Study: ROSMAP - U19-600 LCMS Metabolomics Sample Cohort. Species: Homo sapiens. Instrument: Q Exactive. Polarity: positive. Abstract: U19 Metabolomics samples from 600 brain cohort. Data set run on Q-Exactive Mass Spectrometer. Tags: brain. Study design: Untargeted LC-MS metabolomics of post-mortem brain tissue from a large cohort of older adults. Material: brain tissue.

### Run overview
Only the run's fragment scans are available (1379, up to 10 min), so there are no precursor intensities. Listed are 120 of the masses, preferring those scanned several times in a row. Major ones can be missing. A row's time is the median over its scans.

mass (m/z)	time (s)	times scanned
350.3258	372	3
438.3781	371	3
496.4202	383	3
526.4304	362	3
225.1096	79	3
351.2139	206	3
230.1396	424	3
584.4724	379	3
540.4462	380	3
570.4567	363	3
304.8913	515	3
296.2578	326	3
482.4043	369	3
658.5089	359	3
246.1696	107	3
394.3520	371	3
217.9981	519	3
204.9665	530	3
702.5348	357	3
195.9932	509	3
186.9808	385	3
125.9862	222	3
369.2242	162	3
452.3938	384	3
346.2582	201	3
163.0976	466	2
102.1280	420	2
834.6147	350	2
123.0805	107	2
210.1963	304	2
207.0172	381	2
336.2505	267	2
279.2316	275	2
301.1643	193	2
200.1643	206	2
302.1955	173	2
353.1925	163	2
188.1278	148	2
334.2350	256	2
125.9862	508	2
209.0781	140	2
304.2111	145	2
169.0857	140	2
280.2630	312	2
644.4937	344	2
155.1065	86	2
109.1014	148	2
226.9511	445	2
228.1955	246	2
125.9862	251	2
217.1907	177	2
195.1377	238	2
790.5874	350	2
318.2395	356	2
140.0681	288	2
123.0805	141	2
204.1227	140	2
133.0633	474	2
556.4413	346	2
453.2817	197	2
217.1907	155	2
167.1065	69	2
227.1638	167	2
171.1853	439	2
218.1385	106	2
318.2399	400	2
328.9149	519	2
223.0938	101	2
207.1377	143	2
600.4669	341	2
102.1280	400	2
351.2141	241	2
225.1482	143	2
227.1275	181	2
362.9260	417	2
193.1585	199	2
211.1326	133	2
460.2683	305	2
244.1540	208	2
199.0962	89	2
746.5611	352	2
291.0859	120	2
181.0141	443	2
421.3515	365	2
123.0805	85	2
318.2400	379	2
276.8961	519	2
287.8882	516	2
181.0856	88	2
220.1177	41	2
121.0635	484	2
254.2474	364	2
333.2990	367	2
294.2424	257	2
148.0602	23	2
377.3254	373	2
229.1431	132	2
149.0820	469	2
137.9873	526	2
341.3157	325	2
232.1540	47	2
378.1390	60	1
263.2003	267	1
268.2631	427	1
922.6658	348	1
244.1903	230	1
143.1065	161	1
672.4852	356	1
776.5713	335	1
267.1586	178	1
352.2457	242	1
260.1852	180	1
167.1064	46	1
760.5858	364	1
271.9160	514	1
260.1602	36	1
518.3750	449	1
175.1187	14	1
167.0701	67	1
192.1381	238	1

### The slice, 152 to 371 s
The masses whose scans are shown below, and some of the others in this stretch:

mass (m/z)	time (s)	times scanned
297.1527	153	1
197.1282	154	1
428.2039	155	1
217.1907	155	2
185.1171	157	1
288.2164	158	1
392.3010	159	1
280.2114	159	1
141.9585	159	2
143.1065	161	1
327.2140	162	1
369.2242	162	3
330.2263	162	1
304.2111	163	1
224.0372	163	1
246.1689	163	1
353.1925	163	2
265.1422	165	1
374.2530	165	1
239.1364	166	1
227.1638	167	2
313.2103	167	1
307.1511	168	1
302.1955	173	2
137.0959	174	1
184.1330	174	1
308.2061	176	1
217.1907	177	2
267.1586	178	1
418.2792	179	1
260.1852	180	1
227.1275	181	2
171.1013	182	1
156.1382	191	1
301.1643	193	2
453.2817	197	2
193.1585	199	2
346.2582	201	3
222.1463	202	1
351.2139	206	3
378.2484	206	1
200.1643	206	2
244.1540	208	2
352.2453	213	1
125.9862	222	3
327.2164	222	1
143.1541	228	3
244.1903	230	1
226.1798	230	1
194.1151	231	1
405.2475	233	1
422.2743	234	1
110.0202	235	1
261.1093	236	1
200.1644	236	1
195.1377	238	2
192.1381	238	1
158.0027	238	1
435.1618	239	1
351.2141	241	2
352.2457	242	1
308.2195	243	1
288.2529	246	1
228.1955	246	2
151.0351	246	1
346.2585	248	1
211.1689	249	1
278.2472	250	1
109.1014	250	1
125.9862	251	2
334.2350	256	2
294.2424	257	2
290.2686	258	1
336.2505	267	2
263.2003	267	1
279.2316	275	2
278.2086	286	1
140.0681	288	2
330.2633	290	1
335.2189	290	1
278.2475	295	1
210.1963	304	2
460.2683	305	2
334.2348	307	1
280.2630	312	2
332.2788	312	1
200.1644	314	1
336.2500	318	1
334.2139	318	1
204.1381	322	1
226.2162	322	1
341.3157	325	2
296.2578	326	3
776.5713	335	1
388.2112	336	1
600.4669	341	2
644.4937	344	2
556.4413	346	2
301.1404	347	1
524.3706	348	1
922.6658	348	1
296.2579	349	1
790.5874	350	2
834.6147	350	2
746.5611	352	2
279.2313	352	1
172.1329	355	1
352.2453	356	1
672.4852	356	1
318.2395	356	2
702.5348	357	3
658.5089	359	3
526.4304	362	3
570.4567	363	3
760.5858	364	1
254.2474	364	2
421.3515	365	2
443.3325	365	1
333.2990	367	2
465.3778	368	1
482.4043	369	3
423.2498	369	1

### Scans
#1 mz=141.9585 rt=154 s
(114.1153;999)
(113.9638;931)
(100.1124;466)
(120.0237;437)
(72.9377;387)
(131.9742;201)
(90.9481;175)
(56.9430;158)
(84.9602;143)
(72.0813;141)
Probably not a sample metabolite as such: iron adduct ion, FeC3H4NO2+. (p = 0.97)

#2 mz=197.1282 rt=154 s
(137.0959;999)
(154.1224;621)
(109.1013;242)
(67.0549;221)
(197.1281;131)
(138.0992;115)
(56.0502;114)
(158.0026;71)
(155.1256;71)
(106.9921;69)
Ion C10H17N2O2+, likely [M+H]+ of C10H16N2O2; structure open. (p = 0.81).
Peaks:
56.0502 = C3H6N+ (C7H11NO2 lost)
67.0549 = C5H7+ (C5H10N2O2 lost)
109.1013 = C8H13+ (C2H4N2O2 lost)
137.0959 = C9H13O+ (CH4N2O lost)
154.1224 = C9H16NO+ (HNCO lost)
197.1281 = C10H17N2O2+ (precursor)

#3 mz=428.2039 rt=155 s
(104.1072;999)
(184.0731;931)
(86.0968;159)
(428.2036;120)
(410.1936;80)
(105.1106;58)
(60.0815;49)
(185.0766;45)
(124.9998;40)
Probably LPC 9:1;O2, C17H34NO9P, as [M+H]+. (p = 0.77).
Peaks:
60.0815 = C3H10N+
86.0968 = C5H12N+
104.1072 = C5H14NO+
184.0731 = C5H15NO4P+
410.1936 = C17H33NO8P+ (H2O lost)
428.2036 = C17H35NO9P+ (precursor)

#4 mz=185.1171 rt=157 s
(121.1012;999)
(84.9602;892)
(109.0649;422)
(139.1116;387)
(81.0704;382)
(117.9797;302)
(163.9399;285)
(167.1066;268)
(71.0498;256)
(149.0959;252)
Ion C10H17O3+, likely [M+H]+ of C10H16O3; structure open. (p = 0.87).
Peaks:
71.0498 = C4H7O+ (C6H10O2 lost)
81.0704 = C6H9+ (C4H8O3 lost)
109.0649 = C7H9O+ (C3H8O2 lost)
121.1012 = C9H13+ (CH2O2 + H2O lost)
139.1116 = C9H15O+ (CH2O2 lost)
149.0959 = C10H13O+ (2 H2O lost)
167.1066 = C10H15O2+ (H2O lost)

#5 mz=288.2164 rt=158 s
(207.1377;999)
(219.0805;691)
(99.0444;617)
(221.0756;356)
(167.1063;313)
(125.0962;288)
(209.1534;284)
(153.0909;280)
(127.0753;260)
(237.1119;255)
Composition C15H30NO4+; not identified further. (p = 0.91).
Peaks:
99.0444 = C5H7O2+ (C10H23NO2 lost)
125.0962 = C8H13O+ (C7H17NO3 lost)
127.0753 = C7H11O2+ (C8H19NO2 lost)
153.0909 = C9H13O2+
207.1377 = C13H19O2+
209.1534 = C13H21O2+

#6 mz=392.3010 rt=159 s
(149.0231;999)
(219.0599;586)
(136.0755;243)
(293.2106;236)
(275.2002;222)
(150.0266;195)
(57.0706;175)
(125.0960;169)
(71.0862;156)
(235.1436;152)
By mass alone: 149.0231 C8H5O3+, 136.0755 C8H10NO+, 125.0960 C8H13O+. Possible markers: 149.0231 (phthalate), 136.0755 (tyrosine immonium).

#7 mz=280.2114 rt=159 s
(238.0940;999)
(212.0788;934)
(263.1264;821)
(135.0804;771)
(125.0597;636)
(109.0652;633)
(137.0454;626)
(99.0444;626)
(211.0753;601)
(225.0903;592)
Best ion formula, uncertain: C13H30NO5+. Another ion of the same compound would help confirm this.

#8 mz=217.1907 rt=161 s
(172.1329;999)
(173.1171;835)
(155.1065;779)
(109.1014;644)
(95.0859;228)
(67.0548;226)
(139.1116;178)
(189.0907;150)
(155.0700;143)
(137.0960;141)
Best ion formula, uncertain: C11H25N2O2+. Another ion of the same compound would help confirm this. (p = 0.72).
Peaks:
67.0548 = C5H7+
95.0859 = C7H11+
109.1014 = C8H13+
139.1116 = C9H15O+
172.1329 = C9H18NO2+ (C2H7N lost)

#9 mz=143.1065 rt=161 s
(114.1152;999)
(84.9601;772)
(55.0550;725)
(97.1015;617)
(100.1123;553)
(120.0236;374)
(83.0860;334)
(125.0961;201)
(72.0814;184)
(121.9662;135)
Composition C8H15O2+; not identified further. Possibly formed in the source. Some main peaks are unassigned, so the spectrum may be mixed.

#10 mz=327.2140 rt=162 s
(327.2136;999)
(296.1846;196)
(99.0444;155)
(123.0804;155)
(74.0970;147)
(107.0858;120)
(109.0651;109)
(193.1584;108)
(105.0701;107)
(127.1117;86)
By mass alone: 127.1117 C8H15O+, 123.0804 C8H11O+, 109.0651 C7H9O+, 107.0858 C8H11+, 105.0701 C8H9+, 99.0444 C5H7O2+.

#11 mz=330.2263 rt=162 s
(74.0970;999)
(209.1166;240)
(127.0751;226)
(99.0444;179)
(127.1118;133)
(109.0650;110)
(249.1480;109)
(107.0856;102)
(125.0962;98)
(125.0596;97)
Best ion formula, uncertain: C17H32NO5+. A better scan would help confirm this. (p = 0.83).
Peaks:
99.0444 = C5H7O2+
107.0856 = C8H11+
109.0650 = C7H9O+
125.0596 = C7H9O2+
125.0962 = C8H13O+
127.0751 = C7H11O2+
127.1118 = C8H15O+
249.1480 = C15H21O3+

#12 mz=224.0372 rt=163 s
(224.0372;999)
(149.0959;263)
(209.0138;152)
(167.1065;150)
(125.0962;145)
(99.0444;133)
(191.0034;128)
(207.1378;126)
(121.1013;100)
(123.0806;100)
Composition C10H10NO3S+; not identified further. A better scan would help confirm this.

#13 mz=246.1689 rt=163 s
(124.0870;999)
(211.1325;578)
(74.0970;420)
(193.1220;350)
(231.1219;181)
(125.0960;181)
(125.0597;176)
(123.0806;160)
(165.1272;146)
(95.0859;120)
Composition C12H24NO4+; not identified further. (p = 1.00).
Peaks:
95.0859 = C7H11+ (C5H13NO4 lost)
123.0806 = C8H11O+
125.0597 = C7H9O2+
125.0960 = C8H13O+ (C4H11NO3 lost)
165.1272 = C11H17O+
193.1220 = C12H17O2+ (2 H2O + NH3 lost)
211.1325 = C12H19O3+ (H2O + NH3 lost)

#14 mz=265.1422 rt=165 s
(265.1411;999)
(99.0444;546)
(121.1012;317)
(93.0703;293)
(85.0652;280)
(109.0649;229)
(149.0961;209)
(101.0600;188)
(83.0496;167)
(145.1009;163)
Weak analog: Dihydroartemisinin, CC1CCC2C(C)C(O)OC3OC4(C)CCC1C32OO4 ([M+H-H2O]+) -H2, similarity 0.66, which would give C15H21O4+. By mass alone: 149.0961 C10H13O+, 145.1009 C11H13+, 121.1012 C9H13+, 109.0649 C7H9O+, 101.0600 C5H9O2+, 99.0444 C5H7O2+, 93.0703 C7H9+, 85.0652 C5H9O+, 83.0496 C5H7O+.

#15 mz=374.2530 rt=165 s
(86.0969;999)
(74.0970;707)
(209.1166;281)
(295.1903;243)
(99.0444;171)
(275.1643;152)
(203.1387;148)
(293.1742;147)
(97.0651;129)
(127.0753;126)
Best ion formula, uncertain: C19H36NO6+. A better scan would help confirm this. (p = 0.88).
Peaks:
74.0970 = C4H12N+
86.0969 = C5H12N+
97.0651 = C6H9O+
99.0444 = C5H7O2+
127.0753 = C7H11O2+
275.1643 = C17H23O3+
293.1742 = C17H25O4+
295.1903 = C17H27O4+

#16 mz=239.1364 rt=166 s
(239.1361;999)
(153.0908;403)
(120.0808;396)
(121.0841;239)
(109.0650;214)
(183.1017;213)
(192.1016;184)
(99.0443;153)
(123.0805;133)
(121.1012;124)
Best ion formula, uncertain: C10H20N2NaO3+. Another ion of the same compound would help confirm this. (p = 0.89).
Peaks:
99.0443 = C5H7O2+ (C5H13N2NaO lost)
109.0650 = C7H9O+
120.0808 = C8H10N+
121.1012 = C9H13+
123.0805 = C8H11O+
153.0908 = C9H13O2+
183.1017 = C10H15O3+
239.1361 = C10H20N2NaO3+ (precursor)

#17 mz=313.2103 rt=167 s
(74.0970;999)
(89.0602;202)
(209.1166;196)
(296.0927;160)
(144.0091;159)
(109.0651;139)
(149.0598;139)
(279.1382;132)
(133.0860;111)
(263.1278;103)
By mass alone: 133.0860 C6H13O3+, 109.0651 C7H9O+, 89.0602 C4H9O2+, 74.0970 C4H12N+. Possible markers: 89.0602 (polyethylene glycol unit).

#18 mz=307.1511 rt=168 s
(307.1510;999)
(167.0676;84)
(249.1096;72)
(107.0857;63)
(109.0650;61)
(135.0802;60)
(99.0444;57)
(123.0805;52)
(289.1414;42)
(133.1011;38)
Ion C15H24NaO5+, likely [M+Na]+ of C15H24O5; structure open. (p = 0.74).
Peaks:
99.0444 = C5H7O2+
107.0857 = C8H11+
109.0650 = C7H9O+ (C8H15NaO4 lost)
123.0805 = C8H11O+ (C7H13NaO4 lost)
133.1011 = C10H13+ (C5H11NaO5 lost)
135.0802 = C9H11O+ (C6H13NaO4 lost)
167.0676 = C7H12NaO3+ (C8H12O2 lost)
249.1096 = C12H18NaO4+ (C3H6O lost)
289.1414 = C15H22NaO4+ (H2O lost)
307.1510 = C15H24NaO5+ (precursor)

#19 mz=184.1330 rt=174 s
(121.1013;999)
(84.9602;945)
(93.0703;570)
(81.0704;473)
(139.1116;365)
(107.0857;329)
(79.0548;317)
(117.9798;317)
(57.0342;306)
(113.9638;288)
Composition C10H18NO2+; not identified further. (p = 0.96).
Peaks:
57.0342 = C3H5O+ (C7H13NO lost)
79.0548 = C6H7+ (C4H11NO2 lost)
81.0704 = C6H9+ (C4H9NO2 lost)
93.0703 = C7H9+ (C3H9NO2 lost)
107.0857 = C8H11+ (C2H7NO2 lost)
121.1013 = C9H13+ (CH5NO2 lost)
139.1116 = C9H15O+ (CH3NO lost)

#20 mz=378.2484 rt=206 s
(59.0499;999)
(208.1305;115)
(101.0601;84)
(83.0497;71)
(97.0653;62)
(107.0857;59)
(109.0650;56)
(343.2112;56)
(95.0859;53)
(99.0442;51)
Ion C18H36NO7+, likely [M+NH4]+ of C18H32O7; structure open. (p = 0.94).
Peaks:
59.0499 = C3H7O+
83.0497 = C5H7O+
95.0859 = C7H11+
97.0653 = C6H9O+
99.0442 = C5H7O2+
101.0601 = C5H9O2+
107.0857 = C8H11+
109.0650 = C7H9O+
343.2112 = C18H31O6+ (H2O + NH3 lost)

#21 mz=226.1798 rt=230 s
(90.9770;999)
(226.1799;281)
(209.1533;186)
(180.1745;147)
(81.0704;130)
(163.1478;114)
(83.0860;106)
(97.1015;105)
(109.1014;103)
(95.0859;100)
Best ion formula, uncertain: C13H24NO2+.

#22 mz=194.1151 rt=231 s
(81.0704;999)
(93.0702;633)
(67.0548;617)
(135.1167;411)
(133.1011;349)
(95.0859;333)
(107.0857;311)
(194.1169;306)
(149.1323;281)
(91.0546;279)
By mass alone: 95.0859 C7H11+, 81.0704 C6H9+.

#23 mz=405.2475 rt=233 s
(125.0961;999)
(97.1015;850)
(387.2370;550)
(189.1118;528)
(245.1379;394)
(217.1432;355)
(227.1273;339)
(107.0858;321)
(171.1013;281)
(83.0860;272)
Best ion formula, uncertain: C20H37O8+.
Peaks:
83.0860 = C6H11+
97.1015 = C7H13+
107.0858 = C8H11+
125.0961 = C8H13O+
171.1013 = C9H15O3+
189.1118 = C9H17O4+
217.1432 = C11H21O4+ (C9H16O4 lost)
227.1273 = C12H19O4+ (C8H18O4 lost)
245.1379 = C12H21O5+ (C8H16O3 lost)
387.2370 = C20H35O7+ (H2O lost)

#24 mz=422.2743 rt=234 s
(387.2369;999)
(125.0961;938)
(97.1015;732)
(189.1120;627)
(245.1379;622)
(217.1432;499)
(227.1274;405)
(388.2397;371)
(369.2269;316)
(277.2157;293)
Ion C20H40NO8+, likely [M+NH4]+ of C20H36O8; structure open. (p = 0.96).
Peaks:
97.1015 = C7H13+
125.0961 = C8H13O+
189.1120 = C9H17O4+
217.1432 = C11H21O4+
227.1274 = C12H19O4+
245.1379 = C12H21O5+ (C8H19NO3 lost)
277.2157 = C18H29O2+
369.2269 = C20H33O6+ (2 H2O + NH3 lost)

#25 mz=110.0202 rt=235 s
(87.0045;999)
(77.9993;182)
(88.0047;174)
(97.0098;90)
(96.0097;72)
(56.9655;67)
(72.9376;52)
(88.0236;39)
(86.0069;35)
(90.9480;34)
Likely inorganic or metal-containing ion. (p = 0.91)

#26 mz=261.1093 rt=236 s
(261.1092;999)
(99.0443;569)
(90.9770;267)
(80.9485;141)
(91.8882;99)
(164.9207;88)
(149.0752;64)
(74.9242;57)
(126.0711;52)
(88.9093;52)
Composition C13H18NaO4+; not identified further. Another ion of the same compound would help confirm this.

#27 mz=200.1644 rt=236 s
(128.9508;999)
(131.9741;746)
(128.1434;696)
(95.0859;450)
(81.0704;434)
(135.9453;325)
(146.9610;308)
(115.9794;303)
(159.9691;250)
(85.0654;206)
Best ion formula, uncertain: C11H22NO2+. A better scan would help confirm this. Some main peaks are unassigned, so the spectrum may be mixed.

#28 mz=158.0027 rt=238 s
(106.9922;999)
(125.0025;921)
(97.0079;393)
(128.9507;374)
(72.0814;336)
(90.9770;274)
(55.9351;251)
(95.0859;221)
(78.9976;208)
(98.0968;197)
Not annotated.

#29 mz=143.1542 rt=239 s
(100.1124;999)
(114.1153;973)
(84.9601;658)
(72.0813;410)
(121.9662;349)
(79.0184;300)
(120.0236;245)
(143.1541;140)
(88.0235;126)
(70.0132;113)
Ion C8H19N2+, likely [M+H]+ of C8H18N2; structure open. (p = 0.73).
Peaks:
72.0813 = C4H10N+ (C4H9N lost)
100.1124 = C6H14N+ (C2H5N lost)
143.1541 = C8H19N2+ (precursor)

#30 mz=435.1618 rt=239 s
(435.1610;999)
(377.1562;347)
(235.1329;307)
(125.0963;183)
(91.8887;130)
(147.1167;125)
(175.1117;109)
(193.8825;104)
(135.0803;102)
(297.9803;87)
Best ion formula, uncertain: C20H28NaO9+. A better scan would help confirm this.

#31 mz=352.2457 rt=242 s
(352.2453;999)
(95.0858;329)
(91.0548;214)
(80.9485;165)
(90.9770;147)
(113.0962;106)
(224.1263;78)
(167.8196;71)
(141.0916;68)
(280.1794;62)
Best ion formula, uncertain: C18H35NNaO4+. Another ion of the same compound would help confirm this. (p = 0.89).
Peaks:
91.0548 = C7H7+
95.0858 = C7H11+
113.0962 = C7H13O+
141.0916 = C8H13O2+
224.1263 = C10H19NNaO3+ (C8H16O lost)
352.2453 = C18H35NNaO4+ (precursor)

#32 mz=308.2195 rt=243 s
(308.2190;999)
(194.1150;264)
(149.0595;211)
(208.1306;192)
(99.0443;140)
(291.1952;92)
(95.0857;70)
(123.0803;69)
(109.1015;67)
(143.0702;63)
Best ion formula, uncertain: C16H31NNaO3+. A better scan would help confirm this. (p = 0.75).
Structure candidates for C16H31NO3 [M+Na]+, most likely first:
Gly-C14:0, CCCCCCCCCCCCCC(=O)NCC(=O)O: 0.14
not listed: 0.86
Peaks:
95.0857 = C7H11+
99.0443 = C5H7O2+
109.1015 = C8H13+ (C8H18NNaO3 lost)
123.0803 = C8H11O+
143.0702 = C7H11O3+ (C9H20NNa lost)
194.1150 = C9H17NNaO2+ (C7H14O lost)
208.1306 = C10H19NNaO2+ (C6H12O lost)
308.2190 = C16H31NNaO3+ (precursor)

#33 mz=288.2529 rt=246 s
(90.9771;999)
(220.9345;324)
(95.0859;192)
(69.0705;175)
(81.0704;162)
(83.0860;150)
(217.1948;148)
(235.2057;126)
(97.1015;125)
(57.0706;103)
Ion C16H34NO3+, likely [M+NH4]+ of C16H30O3; structure open. Some main peaks are unassigned, so the spectrum may be mixed.

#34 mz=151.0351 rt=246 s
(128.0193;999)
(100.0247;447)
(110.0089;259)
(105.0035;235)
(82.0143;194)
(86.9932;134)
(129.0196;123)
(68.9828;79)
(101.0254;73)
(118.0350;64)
Probably not a sample metabolite as such: magnesium adduct ion, MgC5H7N2O2+. (p = 0.79)

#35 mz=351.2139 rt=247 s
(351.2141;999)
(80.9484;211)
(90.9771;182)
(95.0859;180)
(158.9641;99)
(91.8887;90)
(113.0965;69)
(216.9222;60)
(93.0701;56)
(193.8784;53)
Composition C18H32NaO5+; not identified further. Another ion of the same compound would help confirm this.

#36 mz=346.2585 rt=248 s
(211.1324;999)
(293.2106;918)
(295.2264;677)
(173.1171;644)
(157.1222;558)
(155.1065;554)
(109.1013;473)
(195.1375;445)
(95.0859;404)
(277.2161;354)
Ion C18H36NO5+, likely [M+NH4]+ of C18H32O5; structure open. (p = 0.97).
Peaks:
95.0859 = C7H11+
109.1013 = C8H13+
155.1065 = C9H15O2+ (C9H21NO3 lost)
157.1222 = C9H17O2+ (C9H19NO3 lost)
173.1171 = C9H17O3+ (C9H19NO2 lost)
293.2106 = C18H29O3+ (2 H2O + NH3 lost)

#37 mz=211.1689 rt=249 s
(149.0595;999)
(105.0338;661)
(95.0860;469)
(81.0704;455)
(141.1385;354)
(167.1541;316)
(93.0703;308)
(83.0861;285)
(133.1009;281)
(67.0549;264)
Ion C13H23O2+, likely [M+H]+ of C13H22O2; structure open.

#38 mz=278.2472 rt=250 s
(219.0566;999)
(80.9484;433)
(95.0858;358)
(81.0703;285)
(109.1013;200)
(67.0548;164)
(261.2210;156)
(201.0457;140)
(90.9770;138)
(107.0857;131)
Best ion formula, uncertain: C18H32NO+. A better scan would help confirm this. Some main peaks are unassigned, so the spectrum may be mixed.

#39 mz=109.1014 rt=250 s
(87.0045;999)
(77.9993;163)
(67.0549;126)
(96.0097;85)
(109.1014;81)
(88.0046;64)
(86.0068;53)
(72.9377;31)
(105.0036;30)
Composition C8H13+; not identified further. Possibly formed in the source. Some main peaks are unassigned, so the spectrum may be mixed.

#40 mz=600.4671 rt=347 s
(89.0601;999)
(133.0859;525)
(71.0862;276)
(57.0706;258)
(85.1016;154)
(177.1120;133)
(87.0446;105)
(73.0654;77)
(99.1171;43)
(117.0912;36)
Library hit: Polidocanol; C30H62O10; [M+NH4]+; CCCCCCCCCCCCOCCOCCOCCOCCOCCOCCOCCOCCOCCO. The spectrum does not place double bonds or branches. Compound class: Organooxygen compounds.
Peaks:
57.0706 = C4H9+
71.0862 = C5H11+
73.0654 = C4H9O+
85.1016 = C6H13+
87.0446 = C4H7O2+
89.0601 = C4H9O2+
99.1171 = C7H15+
117.0912 = C6H13O2+
133.0859 = C6H13O3+
177.1120 = C8H17O4+

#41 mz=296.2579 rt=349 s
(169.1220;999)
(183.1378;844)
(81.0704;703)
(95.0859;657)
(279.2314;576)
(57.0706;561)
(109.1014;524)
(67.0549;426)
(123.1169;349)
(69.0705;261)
Composition C18H34NO2+; not identified further. (p = 1.00).
Peaks:
57.0706 = C4H9+
67.0549 = C5H7+
69.0705 = C5H9+
81.0704 = C6H9+
95.0859 = C7H11+
109.1014 = C8H13+ (C10H21NO2 lost)
123.1169 = C9H15+ (C9H19NO2 lost)
169.1220 = C10H17O2+ (C8H17N lost)
183.1378 = C11H19O2+ (C7H15N lost)
279.2314 = C18H31O2+ (NH3 lost)

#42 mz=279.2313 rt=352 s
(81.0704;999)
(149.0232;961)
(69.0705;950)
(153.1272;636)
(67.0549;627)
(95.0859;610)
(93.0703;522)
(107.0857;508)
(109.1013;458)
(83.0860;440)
Composition C18H31O2+; not identified further. (p = 1.00). Class: Fatty Acyls.
Peaks:
67.0549 = C5H7+
69.0705 = C5H9+
81.0704 = C6H9+ (C12H22O2 lost)
83.0860 = C6H11+ (C12H20O2 lost)
93.0703 = C7H9+ (C11H22O2 lost)
95.0859 = C7H11+ (C11H20O2 lost)
107.0857 = C8H11+ (C10H20O2 lost)
109.1013 = C8H13+ (C10H18O2 lost)
153.1272 = C10H17O+ (C8H14O lost)

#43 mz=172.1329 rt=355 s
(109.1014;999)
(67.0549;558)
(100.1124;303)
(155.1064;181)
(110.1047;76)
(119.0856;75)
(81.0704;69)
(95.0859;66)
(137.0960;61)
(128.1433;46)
Composition C9H18NO2+; not identified further. (p = 1.00).
Peaks:
67.0549 = C5H7+ (C4H11NO2 lost)
81.0704 = C6H9+ (C3H9NO2 lost)
95.0859 = C7H11+ (C2H7NO2 lost)
109.1014 = C8H13+ (CH5NO2 lost)
119.0856 = C9H11+ (2 H2O + NH3 lost)
137.0960 = C9H13O+ (H2O + NH3 lost)
155.1064 = C9H15O2+ (NH3 lost)

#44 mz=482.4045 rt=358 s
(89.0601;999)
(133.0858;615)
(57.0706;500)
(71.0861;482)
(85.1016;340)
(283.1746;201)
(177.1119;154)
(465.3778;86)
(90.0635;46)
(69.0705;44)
Ion C25H56NO7+, likely [M+NH4]+ of C25H52O7; structure open. (p = 1.00).
Peaks:
57.0706 = C4H9+
69.0705 = C5H9+
71.0861 = C5H11+
85.1016 = C6H13+
283.1746 = C12H27O7+ (C13H29N lost)
465.3778 = C25H53O7+ (NH3 lost)

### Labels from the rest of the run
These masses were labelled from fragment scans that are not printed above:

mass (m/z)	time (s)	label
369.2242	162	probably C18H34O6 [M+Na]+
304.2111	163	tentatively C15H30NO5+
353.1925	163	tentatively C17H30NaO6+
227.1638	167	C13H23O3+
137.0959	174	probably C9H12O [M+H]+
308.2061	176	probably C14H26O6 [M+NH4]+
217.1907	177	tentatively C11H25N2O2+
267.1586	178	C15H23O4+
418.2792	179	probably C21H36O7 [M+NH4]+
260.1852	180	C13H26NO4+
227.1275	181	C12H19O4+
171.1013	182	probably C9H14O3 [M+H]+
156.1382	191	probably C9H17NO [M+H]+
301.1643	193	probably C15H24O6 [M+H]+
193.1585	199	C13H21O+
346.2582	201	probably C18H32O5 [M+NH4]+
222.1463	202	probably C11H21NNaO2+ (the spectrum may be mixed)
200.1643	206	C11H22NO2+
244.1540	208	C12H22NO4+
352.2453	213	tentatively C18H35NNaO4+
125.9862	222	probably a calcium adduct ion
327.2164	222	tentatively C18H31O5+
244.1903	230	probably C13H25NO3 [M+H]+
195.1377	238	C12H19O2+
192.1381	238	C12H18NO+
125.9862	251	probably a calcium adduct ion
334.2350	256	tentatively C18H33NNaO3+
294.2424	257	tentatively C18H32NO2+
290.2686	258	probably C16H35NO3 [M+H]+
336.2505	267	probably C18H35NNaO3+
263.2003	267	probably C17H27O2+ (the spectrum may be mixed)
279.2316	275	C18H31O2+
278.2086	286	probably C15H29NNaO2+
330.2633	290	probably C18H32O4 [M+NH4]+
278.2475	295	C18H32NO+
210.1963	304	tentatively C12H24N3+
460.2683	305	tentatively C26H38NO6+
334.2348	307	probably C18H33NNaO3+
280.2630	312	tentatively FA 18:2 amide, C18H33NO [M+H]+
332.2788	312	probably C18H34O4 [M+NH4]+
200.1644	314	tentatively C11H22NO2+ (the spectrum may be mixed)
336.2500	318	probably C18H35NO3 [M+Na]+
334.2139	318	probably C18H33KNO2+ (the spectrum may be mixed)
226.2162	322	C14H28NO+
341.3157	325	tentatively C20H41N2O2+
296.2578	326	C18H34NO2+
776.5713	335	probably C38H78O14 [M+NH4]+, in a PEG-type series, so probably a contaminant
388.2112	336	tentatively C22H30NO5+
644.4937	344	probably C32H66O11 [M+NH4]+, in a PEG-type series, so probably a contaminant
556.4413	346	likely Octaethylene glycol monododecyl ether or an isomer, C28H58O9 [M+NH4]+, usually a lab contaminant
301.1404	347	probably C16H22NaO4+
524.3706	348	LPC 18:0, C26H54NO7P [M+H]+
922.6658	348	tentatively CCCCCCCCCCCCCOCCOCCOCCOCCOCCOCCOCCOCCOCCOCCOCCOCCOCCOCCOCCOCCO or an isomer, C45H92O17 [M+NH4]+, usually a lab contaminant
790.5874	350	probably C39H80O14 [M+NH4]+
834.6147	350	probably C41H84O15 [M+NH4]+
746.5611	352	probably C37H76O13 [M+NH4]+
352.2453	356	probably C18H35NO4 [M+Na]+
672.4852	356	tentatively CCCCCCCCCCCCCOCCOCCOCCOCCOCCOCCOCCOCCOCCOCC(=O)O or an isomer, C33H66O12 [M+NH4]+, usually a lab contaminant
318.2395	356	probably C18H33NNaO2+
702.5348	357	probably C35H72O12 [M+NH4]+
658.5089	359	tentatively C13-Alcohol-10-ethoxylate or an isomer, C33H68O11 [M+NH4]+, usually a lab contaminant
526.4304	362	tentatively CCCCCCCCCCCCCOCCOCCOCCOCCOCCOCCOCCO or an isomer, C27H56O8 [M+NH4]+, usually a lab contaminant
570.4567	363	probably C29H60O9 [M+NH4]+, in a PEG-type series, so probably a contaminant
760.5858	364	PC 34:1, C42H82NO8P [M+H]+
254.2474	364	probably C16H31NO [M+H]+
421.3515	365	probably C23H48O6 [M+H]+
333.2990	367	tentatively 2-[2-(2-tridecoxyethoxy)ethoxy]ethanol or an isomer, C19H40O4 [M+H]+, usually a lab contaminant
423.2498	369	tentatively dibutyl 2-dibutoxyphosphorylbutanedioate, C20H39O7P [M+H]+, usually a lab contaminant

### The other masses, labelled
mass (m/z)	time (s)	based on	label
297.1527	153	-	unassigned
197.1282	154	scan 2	probably C10H16N2O2 [M+H]+
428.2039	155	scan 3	likely LPC 9:1;O2, C17H34NO9P [M+H]+
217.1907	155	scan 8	tentatively C11H25N2O2+
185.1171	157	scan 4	probably C10H16O3 [M+H]+
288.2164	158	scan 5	C15H30NO4+
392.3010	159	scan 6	unassigned
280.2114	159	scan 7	tentatively C13H30NO5+
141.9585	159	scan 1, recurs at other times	probably an iron adduct ion (perhaps background, or a peak's tail)
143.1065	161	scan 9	probably C8H15O2+ (the spectrum may be mixed)
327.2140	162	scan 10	unassigned
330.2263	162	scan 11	tentatively C17H32NO5+
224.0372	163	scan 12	probably C10H10NO3S+
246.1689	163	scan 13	C12H24NO4+
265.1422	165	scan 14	unassigned
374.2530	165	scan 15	tentatively C19H36NO6+
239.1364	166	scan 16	tentatively C10H20N2NaO3+
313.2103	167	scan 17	unassigned
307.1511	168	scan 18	probably C15H24O5 [M+Na]+
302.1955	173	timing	probably [M+NH4]+ of the molecule that gives 307.1511 (C15H24O5)
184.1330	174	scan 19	C10H18NO2+
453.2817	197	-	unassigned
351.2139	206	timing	probably [M+Na]+ of the molecule that gives 346.2582 (C18H32O5)
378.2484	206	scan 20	probably C18H32O7 [M+NH4]+
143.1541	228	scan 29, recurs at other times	probably C8H18N2 [M+H]+ (perhaps background, or a peak's tail)
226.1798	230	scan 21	tentatively C13H24NO2+
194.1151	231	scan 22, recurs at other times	unassigned (perhaps background, or a peak's tail)
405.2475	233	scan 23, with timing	probably [M+H]+ of the molecule that gives 422.2743 (C20H36O8)
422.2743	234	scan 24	probably C20H36O8 [M+NH4]+
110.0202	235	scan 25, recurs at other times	probably an inorganic or metal-containing ion (perhaps background, or a peak's tail)
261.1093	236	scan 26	probably C13H18NaO4+
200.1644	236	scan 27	tentatively C11H22NO2+ (the spectrum may be mixed)
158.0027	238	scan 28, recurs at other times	unassigned (perhaps background, or a peak's tail)
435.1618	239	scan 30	tentatively C20H28NaO9+
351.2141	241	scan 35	probably C18H32NaO5+
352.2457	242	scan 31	tentatively C18H35NNaO4+
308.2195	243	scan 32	tentatively C16H31NNaO3+
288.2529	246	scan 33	probably C16H30O3 [M+NH4]+ (the spectrum may be mixed)
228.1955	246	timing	probably [M+NH4]+ of the molecule that gives 211.1689 (C13H22O2)
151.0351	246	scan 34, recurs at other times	probably a magnesium adduct ion (perhaps background, or a peak's tail)
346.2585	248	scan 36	probably C18H32O5 [M+NH4]+
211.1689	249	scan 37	probably C13H22O2 [M+H]+
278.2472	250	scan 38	tentatively C18H32NO+ (the spectrum may be mixed)
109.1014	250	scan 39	probably C8H13+ (the spectrum may be mixed)
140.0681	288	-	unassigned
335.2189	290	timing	probably [M+Na]+ of the molecule that gives 330.2633 (C18H32O4)
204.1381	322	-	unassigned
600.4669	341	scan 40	putatively Polidocanol or an isomer, C30H62O10 [M+NH4]+, usually a lab contaminant
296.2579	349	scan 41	C18H34NO2+
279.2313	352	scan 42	C18H31O2+
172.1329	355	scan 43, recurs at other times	C9H18NO2+ (perhaps background, or a peak's tail)
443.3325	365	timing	probably [M+Na]+ of the molecule that gives 421.3515 (C23H48O6)
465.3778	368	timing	probably [M+H]+ of the molecule that gives 482.4043 (C25H52O7), in a PEG-type series, so probably a contaminant
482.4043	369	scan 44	probably C25H52O7 [M+NH4]+, in a PEG-type series, so probably a contaminant

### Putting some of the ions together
- At 168 s, 2 masses probably come from one molecule, C15H24O5: 307.1511 [M+Na]+ and 302.1955 [M+NH4]+.
- At 201 s, 2 masses probably come from one molecule, C18H32O5: 346.2582 [M+NH4]+ and 351.2139 [M+Na]+.
- At 234 s, 2 masses probably come from one molecule, C20H36O8: 422.2743 [M+NH4]+ and 405.2475 [M+H]+.
- At 249 s, 2 masses probably come from one molecule, C13H22O2: 211.1689 [M+H]+ and 228.1955 [M+NH4]+.
- At 290 s, 2 masses probably come from one molecule, C18H32O4: 330.2633 [M+NH4]+ and 335.2189 [M+Na]+.
- At 365 s, 2 masses probably come from one molecule, C23H48O6: 421.3515 [M+H]+ and 443.3325 [M+Na]+.
- At 369 s, 2 masses probably come from one molecule, C25H52O7, in a PEG-type series, so probably a contaminant: 482.4043 [M+NH4]+ and 465.3778 [M+H]+.